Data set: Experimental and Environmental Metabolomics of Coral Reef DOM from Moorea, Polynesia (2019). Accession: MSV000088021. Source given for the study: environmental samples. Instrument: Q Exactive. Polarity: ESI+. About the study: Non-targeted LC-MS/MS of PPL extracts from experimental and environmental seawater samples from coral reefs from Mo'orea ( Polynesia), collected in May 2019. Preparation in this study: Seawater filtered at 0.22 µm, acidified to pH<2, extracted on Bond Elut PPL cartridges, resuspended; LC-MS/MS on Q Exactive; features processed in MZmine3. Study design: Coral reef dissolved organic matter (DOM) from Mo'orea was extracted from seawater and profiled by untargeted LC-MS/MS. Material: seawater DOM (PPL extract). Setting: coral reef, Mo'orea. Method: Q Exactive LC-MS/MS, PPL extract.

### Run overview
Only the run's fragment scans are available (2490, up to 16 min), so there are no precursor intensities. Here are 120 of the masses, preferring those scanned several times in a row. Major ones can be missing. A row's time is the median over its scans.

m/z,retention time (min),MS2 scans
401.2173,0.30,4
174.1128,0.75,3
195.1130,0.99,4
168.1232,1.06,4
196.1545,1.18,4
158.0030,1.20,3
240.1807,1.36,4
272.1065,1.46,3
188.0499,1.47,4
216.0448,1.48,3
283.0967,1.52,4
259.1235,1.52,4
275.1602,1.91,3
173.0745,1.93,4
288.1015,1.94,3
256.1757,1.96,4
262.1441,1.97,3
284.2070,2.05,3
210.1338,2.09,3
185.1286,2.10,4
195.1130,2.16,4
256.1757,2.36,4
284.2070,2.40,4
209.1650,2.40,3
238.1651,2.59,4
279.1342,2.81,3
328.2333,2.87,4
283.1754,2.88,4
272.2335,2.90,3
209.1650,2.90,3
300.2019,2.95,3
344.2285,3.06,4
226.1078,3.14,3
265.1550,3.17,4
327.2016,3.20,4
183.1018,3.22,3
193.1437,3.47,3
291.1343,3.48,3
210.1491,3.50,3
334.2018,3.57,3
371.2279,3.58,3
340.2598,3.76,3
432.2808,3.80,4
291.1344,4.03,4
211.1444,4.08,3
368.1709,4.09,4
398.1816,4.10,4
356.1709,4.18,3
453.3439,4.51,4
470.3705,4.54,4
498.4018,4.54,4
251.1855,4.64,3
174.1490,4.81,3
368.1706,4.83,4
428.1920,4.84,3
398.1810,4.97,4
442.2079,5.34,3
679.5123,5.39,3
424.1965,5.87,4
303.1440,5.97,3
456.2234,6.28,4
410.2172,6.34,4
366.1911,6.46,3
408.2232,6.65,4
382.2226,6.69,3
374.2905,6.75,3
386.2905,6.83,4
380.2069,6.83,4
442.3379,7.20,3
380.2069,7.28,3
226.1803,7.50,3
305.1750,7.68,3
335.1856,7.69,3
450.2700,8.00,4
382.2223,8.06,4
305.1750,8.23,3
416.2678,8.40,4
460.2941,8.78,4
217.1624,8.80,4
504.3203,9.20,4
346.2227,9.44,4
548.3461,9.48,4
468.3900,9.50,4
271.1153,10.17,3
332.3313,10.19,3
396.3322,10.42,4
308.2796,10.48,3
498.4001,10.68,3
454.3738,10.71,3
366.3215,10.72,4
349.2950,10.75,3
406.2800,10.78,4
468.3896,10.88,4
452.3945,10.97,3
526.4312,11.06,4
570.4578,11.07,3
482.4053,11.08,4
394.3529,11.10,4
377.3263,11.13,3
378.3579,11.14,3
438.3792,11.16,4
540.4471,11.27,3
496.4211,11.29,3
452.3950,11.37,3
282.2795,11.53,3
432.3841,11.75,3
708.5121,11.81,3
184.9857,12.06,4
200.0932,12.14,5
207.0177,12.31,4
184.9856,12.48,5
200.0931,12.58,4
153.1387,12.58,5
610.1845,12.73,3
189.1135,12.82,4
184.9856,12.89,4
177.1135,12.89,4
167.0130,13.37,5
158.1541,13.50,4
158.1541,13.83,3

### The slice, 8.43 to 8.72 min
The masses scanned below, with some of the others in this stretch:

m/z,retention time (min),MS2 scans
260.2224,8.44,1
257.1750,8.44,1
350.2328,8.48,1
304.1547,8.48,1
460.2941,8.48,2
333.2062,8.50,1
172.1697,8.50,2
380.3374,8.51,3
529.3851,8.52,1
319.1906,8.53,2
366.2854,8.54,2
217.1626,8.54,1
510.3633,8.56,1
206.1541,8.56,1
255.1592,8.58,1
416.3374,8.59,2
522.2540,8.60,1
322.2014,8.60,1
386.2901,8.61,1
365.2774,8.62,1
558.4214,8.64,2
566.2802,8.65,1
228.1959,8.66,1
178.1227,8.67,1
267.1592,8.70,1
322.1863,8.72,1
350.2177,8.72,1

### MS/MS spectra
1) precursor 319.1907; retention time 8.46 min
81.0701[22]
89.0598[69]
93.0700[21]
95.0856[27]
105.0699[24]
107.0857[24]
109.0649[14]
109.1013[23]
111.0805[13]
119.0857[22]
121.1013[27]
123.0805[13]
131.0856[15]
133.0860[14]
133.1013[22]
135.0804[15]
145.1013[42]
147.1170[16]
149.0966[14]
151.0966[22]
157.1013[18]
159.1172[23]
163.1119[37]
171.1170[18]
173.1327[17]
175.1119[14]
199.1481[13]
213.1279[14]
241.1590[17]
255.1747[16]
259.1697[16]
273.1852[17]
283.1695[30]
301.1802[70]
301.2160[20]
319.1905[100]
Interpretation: Ion formula C19H27O4+; adduct and structure open. Estimated probability 1.00.
Peak assignments: 81.0701 C6H9+ | 93.0700 C7H9+ | 95.0856 C7H11+ | 105.0699 C8H9+ | 107.0857 C8H11+ | 109.0649 C7H9O+ | 109.1013 C8H13+ | 111.0805 C7H11O+ | 119.0857 C9H11+ | 121.1013 C9H13+ | 123.0805 C8H11O+ | 131.0856 C10H11+ | 133.1013 C10H13+ | 135.0804 C9H11O+ | 145.1013 C11H13+ | 147.1170 C11H15+ | 149.0966 C10H13O+ | 151.0966 C6H15O4+ | 157.1013 C12H13+ | 159.1172 C12H15+ | 163.1119 C11H15O+ | 171.1170 C13H15+ | 173.1327 C13H17+ | 175.1119 C12H15O+ | 199.1481 C15H19+ | 213.1279 C15H17O+ | 241.1590 C17H21O+ | 255.1747 C18H23O+ | 259.1697 C17H23O2+ | 273.1852 C18H25O2+ | 283.1695 C19H23O2+ | 301.1802 C19H25O3+ | 319.1905 C19H27O4+ precursor

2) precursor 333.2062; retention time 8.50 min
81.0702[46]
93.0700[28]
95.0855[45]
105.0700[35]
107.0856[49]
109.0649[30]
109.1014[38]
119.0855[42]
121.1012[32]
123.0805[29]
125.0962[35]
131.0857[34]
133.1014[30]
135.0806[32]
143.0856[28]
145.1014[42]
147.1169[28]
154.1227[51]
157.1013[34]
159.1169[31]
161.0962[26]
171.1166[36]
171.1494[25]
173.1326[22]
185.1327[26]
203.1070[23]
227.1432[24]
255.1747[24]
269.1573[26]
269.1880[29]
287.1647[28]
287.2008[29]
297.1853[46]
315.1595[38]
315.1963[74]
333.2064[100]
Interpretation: Ion formula C20H29O4+; adduct and structure open. Estimated probability 1.00.
Peak assignments: 81.0702 C6H9+ | 93.0700 C7H9+ | 95.0855 C7H11+ | 105.0700 C8H9+ | 107.0856 C8H11+ | 109.0649 C7H9O+ | 109.1014 C8H13+ | 119.0855 C9H11+ | 121.1012 C9H13+ | 123.0805 C8H11O+ | 125.0962 C8H13O+ | 131.0857 C10H11+ | 133.1014 C10H13+ | 135.0806 C9H11O+ | 143.0856 C11H11+ | 145.1014 C11H13+ | 147.1169 C11H15+ | 157.1013 C12H13+ | 159.1169 C12H15+ | 161.0962 C11H13O+ | 171.1166 C13H15+ | 173.1326 C13H17+ | 185.1327 C14H17+ | 203.1070 C13H15O2+ | 227.1432 C16H19O+ | 255.1747 C18H23O+ | 287.1647 C18H23O3+ | 287.2008 C19H27O2+ | 297.1853 C20H25O2+ | 315.1963 C20H27O3+ | 333.2064 C20H29O4+ precursor

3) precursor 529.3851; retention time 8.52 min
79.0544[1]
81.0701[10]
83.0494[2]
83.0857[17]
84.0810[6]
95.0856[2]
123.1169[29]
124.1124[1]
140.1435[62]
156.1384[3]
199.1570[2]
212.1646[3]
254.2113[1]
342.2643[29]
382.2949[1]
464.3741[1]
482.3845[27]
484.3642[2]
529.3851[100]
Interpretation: Best ion formula, uncertain: C28H53N2O7+. Estimated probability 0.58.
Peak assignments: 81.0701 C6H9+ | 83.0857 C6H11+ | 84.0810 C5H10N+ | 123.1169 C9H15+ | 140.1435 C9H18N+ | 156.1384 C9H18NO+ | 212.1646 C12H22NO2+ | 342.2643 C19H36NO4+ | 529.3851 C28H53N2O7+ precursor

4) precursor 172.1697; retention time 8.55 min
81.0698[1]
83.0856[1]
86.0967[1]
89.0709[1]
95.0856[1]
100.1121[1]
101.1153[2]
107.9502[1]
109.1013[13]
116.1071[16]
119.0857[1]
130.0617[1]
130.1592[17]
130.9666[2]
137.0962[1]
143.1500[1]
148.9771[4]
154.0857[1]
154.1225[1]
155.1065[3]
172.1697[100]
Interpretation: C10H22NO+; most likely C10H21NO as [M+H]+. No structure assigned. Estimated probability 0.96.
Structure candidates for C10H21NO [M+H]+, most likely first: 14% N,N-Dibutylacetamide, CCCCN(CCCC)C(C)=O | 86% none of these
Peak assignments: 81.0698 C6H9+ | 95.0856 C7H11+ | 100.1121 C6H14N+ | 109.1013 C8H13+ | 116.1071 C6H14NO+ | 130.1592 C8H20N+ | 172.1697 C10H22NO+ precursor

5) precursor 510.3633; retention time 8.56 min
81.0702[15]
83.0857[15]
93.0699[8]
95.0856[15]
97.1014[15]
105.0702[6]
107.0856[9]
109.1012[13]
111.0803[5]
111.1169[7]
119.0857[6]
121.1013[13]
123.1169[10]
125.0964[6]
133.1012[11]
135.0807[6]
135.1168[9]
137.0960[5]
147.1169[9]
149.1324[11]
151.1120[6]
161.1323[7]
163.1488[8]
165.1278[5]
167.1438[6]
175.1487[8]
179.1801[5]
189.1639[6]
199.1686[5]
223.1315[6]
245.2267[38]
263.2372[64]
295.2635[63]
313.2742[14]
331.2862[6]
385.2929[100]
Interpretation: Small ions: 165.1278 C11H17O+, 163.1488 C12H19+, 161.1323 C12H17+, 151.1120 C10H15O+, 149.1324 C11H17+, 147.1169 C11H15+, 137.0960 C9H13O+, 135.1168 C10H15+, 135.0807 C9H11O+, 133.1012 C10H13+, 125.0964 C8H13O+, 123.1169 C9H15+, 121.1013 C9H13+, 119.0857 C9H11+, 111.1169 C8H15+, 109.1012 C8H13+, 107.0856 C8H11+, 105.0702 C8H9+, 97.1014 C7H13+, 95.0856 C7H11+, 93.0699 C7H9+, 83.0857 C6H11+, 81.0702 C6H9+.

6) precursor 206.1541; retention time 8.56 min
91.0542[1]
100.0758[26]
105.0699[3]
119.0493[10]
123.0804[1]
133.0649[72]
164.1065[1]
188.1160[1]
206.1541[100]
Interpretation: C13H20NO+; most likely C13H19NO as [M+H]+. No structure assigned. Estimated probability 0.99. Likely class: Benzene and substituted derivatives.
Peak assignments: 100.0758 C5H10NO+ | 119.0493 C8H7O+ | 133.0649 C9H9O+ | 206.1541 C13H20NO+ precursor

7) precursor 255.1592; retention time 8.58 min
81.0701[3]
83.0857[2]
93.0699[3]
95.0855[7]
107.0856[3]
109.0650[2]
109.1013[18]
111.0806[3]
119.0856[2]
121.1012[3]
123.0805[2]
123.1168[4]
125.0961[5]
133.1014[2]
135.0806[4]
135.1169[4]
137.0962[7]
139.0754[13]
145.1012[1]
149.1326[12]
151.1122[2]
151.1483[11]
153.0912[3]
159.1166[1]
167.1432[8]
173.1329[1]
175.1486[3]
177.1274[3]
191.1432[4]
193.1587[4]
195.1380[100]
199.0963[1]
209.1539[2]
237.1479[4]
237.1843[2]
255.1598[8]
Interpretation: Ion formula C14H23O4+; adduct and structure open. Estimated probability 0.99.
Peak assignments: 95.0855 C7H11+ | 109.1013 C8H13+ | 125.0961 C8H13O+ | 137.0962 C9H13O+ | 139.0754 C8H11O2+ | 149.1326 C11H17+ | 151.1483 C11H19+ | 167.1432 C11H19O+ | 193.1587 C13H21O+ | 195.1380 C12H19O2+ | 255.1598 C14H23O4+ precursor

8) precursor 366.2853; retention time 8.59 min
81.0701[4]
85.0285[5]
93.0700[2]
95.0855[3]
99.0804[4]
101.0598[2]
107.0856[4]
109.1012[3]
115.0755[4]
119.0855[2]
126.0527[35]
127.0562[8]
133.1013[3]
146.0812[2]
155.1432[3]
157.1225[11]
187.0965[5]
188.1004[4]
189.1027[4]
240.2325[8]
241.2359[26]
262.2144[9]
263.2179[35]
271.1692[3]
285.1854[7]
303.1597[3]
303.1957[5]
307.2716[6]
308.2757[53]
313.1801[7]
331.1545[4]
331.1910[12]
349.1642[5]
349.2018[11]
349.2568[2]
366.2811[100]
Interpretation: Small ions: 157.1225 C9H17O2+, 155.1432 C10H19O+, 115.0755 C6H11O2+, 109.1012 C8H13+, 107.0856 C8H11+, 99.0804 C6H11O+, 95.0855 C7H11+, 85.0285 C4H5O2+, 81.0701 C6H9+.

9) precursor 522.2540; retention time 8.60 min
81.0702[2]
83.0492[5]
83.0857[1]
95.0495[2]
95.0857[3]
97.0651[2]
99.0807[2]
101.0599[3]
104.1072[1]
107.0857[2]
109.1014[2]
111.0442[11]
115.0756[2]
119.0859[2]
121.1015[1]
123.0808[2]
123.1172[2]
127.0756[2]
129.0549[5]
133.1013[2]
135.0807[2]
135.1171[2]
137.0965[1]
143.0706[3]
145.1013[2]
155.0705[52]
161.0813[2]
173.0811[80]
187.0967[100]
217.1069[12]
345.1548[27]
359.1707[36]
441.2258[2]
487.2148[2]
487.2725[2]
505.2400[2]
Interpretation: C23H40NO12+; most likely C23H36O12 as [M+NH4]+. No structure assigned. Estimated probability 0.93.
Peak assignments: 83.0492 C5H7O+ | 111.0442 C6H7O2+ | 129.0549 C6H9O3+ | 155.0705 C8H11O3+ | 173.0811 C8H13O4+ | 187.0967 C9H15O4+ | 217.1069 C10H17O5+ | 345.1548 C16H25O8+ | 359.1707 C17H27O8+

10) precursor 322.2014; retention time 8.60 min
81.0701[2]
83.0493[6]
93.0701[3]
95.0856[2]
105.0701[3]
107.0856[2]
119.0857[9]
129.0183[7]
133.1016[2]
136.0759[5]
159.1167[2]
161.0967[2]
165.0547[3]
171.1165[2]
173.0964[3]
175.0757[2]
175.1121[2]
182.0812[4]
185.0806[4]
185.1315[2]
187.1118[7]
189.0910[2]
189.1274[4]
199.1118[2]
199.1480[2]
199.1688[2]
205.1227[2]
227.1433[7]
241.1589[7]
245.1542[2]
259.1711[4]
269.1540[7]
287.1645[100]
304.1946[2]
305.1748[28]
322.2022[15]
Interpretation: C18H28NO4+; most likely C18H24O4 as [M+NH4]+. No structure assigned. Estimated probability 0.98.
Structure candidates for C18H24O4 [M+NH4]+, most likely first: 14% CC1=CC(=O)C(C)(CCC(=O)O)C2C3CC4CC12CC4(C)O3 | 13% CC(C=CC1(O)C(C)=C(C2CC2)C(=O)CC1(C)C)=CC(=O)O | 6% C=CCC1=C(C)C(O)(C=CC(C)=CC(=O)O)C(C)(C)CC1=O | 6% CC12CCC34CC3(CC(=O)O)C(=O)CCC4C1(C)CCC2=O | 61% none of these
Peak assignments: 83.0493 C5H7O+ | 119.0857 C9H11+ | 129.0183 C5H5O4+ | 182.0812 C9H12NO3+ | 185.0806 C9H13O4+ | 187.1118 C13H15O+ | 189.1274 C13H17O+ | 227.1433 C16H19O+ | 241.1589 C17H21O+ | 269.1540 C18H21O2+ | 287.1645 C18H23O3+ | 305.1748 C18H25O4+ | 322.2022 C18H28NO4+ precursor

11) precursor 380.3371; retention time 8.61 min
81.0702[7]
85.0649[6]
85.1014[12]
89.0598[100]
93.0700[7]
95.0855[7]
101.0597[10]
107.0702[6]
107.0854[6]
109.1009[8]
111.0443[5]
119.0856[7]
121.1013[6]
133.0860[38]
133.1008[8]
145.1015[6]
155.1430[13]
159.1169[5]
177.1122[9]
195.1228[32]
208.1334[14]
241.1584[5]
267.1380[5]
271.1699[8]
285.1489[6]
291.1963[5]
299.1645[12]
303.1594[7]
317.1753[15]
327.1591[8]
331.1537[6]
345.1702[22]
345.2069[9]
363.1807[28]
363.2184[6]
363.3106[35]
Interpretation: Likely 3,6,9,12-Tetraoxatetracosan-1-ol, CCCCCCCCCCCCOCCOCCOCCOCCO or a close isomer (C20H42O5, [M+NH4]+). Estimated probability 0.86. Likely class: Organooxygen compounds.
Structure candidates for C20H42O5 [M+NH4]+, most likely first: 36% 3,6,9,12-Tetraoxatetracosan-1-ol, CCCCCCCCCCCCOCCOCCOCCOCCO | 64% none of these
Peak assignments: 81.0702 C6H9+ | 85.0649 C5H9O+ | 85.1014 C6H13+ | 93.0700 C7H9+ | 95.0855 C7H11+ | 101.0597 C5H9O2+ | 107.0702 C4H11O3+ | 107.0854 C8H11+ | 109.1009 C8H13+ | 111.0443 C6H7O2+ | 119.0856 C9H11+ | 121.1013 C9H13+ | 133.1008 C10H13+ | 145.1015 C11H13+ | 155.1430 C10H19O+ | 159.1169 C12H15+ | 195.1228 C8H19O5+ | 363.3106 C20H43O5+

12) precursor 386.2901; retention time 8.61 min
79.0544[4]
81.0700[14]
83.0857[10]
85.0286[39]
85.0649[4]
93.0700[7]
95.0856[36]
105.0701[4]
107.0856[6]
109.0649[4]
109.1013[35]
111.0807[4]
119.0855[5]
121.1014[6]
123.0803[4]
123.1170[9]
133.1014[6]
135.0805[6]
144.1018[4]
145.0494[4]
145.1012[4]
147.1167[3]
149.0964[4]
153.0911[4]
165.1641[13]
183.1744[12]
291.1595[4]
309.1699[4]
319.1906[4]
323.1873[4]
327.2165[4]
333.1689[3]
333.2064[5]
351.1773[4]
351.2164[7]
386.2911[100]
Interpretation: Lipid: CAR 14:1;O (C21H39NO5, [M+H]+).
Peak assignments: 79.0544 C6H7+ | 81.0700 C6H9+ | 83.0857 C6H11+ | 85.0286 C4H5O2+ | 85.0649 C5H9O+ | 93.0700 C7H9+ | 95.0856 C7H11+ | 105.0701 C8H9+ | 107.0856 C8H11+ | 109.0649 C7H9O+ | 109.1013 C8H13+ | 111.0807 C7H11O+ | 119.0855 C9H11+ | 121.1014 C9H13+ | 123.0803 C8H11O+ | 123.1170 C9H15+ | 133.1014 C10H13+ | 135.0805 C9H11O+ | 144.1018 C7H14NO2+ | 145.0494 C6H9O4+ | 145.1012 C11H13+ | 147.1167 C11H15+ | 149.0964 C10H13O+ | 153.0911 C9H13O2+ | 165.1641 C12H21+ | 183.1744 C12H23O+ | 327.2165 C18H31O5+ | 386.2911 C21H40NO5+ precursor

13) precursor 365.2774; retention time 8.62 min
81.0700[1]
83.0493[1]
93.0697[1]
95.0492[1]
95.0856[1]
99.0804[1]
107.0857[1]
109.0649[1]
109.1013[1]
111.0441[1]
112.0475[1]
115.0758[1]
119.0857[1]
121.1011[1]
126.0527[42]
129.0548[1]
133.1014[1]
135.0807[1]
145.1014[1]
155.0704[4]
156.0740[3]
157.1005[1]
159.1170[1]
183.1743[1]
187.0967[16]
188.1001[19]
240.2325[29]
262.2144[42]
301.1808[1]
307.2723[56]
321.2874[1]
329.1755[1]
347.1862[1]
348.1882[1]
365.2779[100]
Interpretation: [M+Na]+ of C19H38N2O3: Lauramidopropyl betaine, CCCCCCCCCCCC(=O)NCCC[N+](C)(C)CC(=O)[O-], or an isomer much like it. Estimated probability 0.91. Likely class: Carboxylic acids and derivatives.
Peak assignments: 126.0527 C4H9NNaO2+ | 155.0704 C8H11O3+ | 240.2325 C15H30NO+ | 262.2144 C15H29NNaO+ | 307.2723 C17H36N2NaO+ | 365.2779 C19H38N2NaO3+ precursor

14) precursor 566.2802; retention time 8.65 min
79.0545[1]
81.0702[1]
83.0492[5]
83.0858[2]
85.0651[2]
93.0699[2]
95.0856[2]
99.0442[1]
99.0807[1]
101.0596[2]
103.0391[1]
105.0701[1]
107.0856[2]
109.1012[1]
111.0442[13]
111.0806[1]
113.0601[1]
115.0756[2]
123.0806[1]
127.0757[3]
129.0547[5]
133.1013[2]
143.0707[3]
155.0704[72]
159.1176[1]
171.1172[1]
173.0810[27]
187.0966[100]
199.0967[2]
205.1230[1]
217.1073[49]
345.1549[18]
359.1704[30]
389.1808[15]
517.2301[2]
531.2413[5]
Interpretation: C25H44NO13+; most likely C25H40O13 as [M+NH4]+. No structure assigned. Estimated probability 0.99.
Peak assignments: 83.0492 C5H7O+ | 111.0442 C6H7O2+ | 129.0547 C6H9O3+ | 155.0704 C8H11O3+ | 173.0810 C8H13O4+ | 187.0966 C9H15O4+ | 217.1073 C10H17O5+ | 345.1549 C16H25O8+ | 359.1704 C17H27O8+ | 389.1808 C18H29O9+

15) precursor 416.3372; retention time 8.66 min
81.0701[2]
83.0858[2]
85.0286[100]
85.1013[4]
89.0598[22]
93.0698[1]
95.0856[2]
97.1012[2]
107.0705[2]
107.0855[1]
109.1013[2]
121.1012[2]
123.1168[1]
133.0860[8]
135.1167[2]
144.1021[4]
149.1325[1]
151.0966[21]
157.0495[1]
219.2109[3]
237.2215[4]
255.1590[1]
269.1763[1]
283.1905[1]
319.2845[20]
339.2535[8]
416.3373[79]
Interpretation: acylcarnitine; CAR 16:0;O; C23H45NO5; [M+H]+.
Peak assignments: 85.0286 C4H5O2+ | 151.0966 C6H15O4+ | 319.2845 C18H39O4+ | 339.2535 C20H35O4+ | 416.3373 C23H46NO5+ precursor

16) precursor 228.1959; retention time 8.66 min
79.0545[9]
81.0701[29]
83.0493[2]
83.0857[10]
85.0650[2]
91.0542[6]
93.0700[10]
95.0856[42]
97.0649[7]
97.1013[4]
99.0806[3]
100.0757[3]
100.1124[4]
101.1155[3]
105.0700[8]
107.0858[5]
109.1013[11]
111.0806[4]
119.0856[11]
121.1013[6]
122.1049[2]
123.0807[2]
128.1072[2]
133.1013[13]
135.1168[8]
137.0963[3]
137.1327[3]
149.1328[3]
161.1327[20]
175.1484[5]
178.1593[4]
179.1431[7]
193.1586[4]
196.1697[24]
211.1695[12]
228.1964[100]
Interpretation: C13H26NO2+; most likely C13H25NO2 as [M+H]+. No structure assigned. Estimated probability 0.89.
Peak assignments: 79.0545 C6H7+ | 81.0701 C6H9+ | 83.0493 C5H7O+ | 83.0857 C6H11+ | 85.0650 C5H9O+ | 91.0542 C7H7+ | 93.0700 C7H9+ | 95.0856 C7H11+ | 97.0649 C6H9O+ | 97.1013 C7H13+ | 99.0806 C6H11O+ | 100.0757 C5H10NO+ | 100.1124 C6H14N+ | 105.0700 C8H9+ | 107.0858 C8H11+ | 109.1013 C8H13+ | 111.0806 C7H11O+ | 119.0856 C9H11+ | 121.1013 C9H13+ | 123.0807 C8H11O+ | 128.1072 C7H14NO+ | 133.1013 C10H13+ | 135.1168 C10H15+ | 137.1327 C10H17+ | 149.1328 C11H17+ | 161.1327 C12H17+ | 175.1484 C13H19+ | 178.1593 C12H20N+ | 179.1431 C12H19O+ | 193.1586 C13H21O+ | 196.1697 C12H22NO+ | 211.1695 C13H23O2+ | 228.1964 C13H26NO2+ precursor

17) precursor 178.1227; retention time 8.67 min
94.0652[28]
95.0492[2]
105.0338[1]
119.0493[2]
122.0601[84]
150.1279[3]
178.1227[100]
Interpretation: C11H16NO+; most likely C11H15NO as [M+H]+. No structure assigned. Estimated probability 0.99. Likely class: Benzene and substituted derivatives.
Peak assignments: 94.0652 C6H8N+ | 122.0601 C7H8NO+ | 178.1227 C11H16NO+ precursor

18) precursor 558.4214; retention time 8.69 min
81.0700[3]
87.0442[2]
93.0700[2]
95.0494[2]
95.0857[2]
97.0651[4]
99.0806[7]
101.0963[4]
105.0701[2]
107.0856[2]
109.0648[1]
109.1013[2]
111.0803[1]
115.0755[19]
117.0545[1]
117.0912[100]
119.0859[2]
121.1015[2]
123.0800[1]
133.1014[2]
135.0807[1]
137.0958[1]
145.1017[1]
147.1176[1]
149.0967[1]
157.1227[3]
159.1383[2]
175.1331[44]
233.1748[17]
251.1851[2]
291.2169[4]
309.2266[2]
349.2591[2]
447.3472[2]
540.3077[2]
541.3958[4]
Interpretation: [M+NH4]+ of C27H56O10; best candidate, uncertain: PPG (9), CC(O)COC(C)COC(C)COC(C)COC(C)COC(C)COC(C)COC(C)COC(C)CO. Estimated probability 0.66. Likely class: Organooxygen compounds.
Structure candidates for C27H56O10 [M+NH4]+, most likely first: 66% PPG (9), CC(O)COC(C)COC(C)COC(C)COC(C)COC(C)COC(C)COC(C)COC(C)CO | 34% none of these
Peak assignments: 99.0806 C6H11O+ | 101.0963 C6H13O+ | 115.0755 C6H11O2+ | 117.0912 C6H13O2+ | 175.1331 C9H19O3+ | 233.1748 C12H25O4+ | 291.2169 C15H31O5+ | 541.3958 C27H57O10+

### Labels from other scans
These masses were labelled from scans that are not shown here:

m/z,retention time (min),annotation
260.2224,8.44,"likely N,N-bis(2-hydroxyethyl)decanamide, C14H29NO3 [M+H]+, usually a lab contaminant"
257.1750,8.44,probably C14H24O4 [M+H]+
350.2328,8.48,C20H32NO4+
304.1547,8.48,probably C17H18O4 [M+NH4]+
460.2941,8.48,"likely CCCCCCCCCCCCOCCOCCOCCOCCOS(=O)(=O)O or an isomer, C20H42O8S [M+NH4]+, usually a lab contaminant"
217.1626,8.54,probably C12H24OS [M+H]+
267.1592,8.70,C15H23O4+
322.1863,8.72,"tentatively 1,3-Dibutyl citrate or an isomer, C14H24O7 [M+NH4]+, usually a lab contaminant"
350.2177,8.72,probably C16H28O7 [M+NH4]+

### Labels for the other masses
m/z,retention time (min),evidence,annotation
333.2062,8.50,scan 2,C20H29O4+
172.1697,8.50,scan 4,probably C10H21NO [M+H]+
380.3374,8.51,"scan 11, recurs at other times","likely 3,6,9,12-Tetraoxatetracosan-1-ol or an isomer, C20H42O5 [M+NH4]+, usually a lab contaminant (perhaps background, or a peak's tail)"
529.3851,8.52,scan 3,tentatively C28H53N2O7+
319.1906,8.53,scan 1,C19H27O4+
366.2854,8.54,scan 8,unknown
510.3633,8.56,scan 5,unknown
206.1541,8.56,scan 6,probably C13H19NO [M+H]+
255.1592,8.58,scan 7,C14H23O4+
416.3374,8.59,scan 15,"CAR 16:0;O, C23H45NO5 [M+H]+"
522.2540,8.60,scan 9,probably C23H36O12 [M+NH4]+
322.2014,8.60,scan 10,probably C18H24O4 [M+NH4]+
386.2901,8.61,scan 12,"CAR 14:1;O, C21H39NO5 [M+H]+"
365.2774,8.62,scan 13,"Lauramidopropyl betaine or an isomer, C19H38N2O3 [M+Na]+, usually a lab contaminant"
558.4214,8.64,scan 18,"tentatively PPG (9), C27H56O10 [M+NH4]+, usually a lab contaminant"
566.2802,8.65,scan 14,probably C25H40O13 [M+NH4]+
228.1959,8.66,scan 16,probably C13H25NO2 [M+H]+
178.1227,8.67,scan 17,probably C11H15NO [M+H]+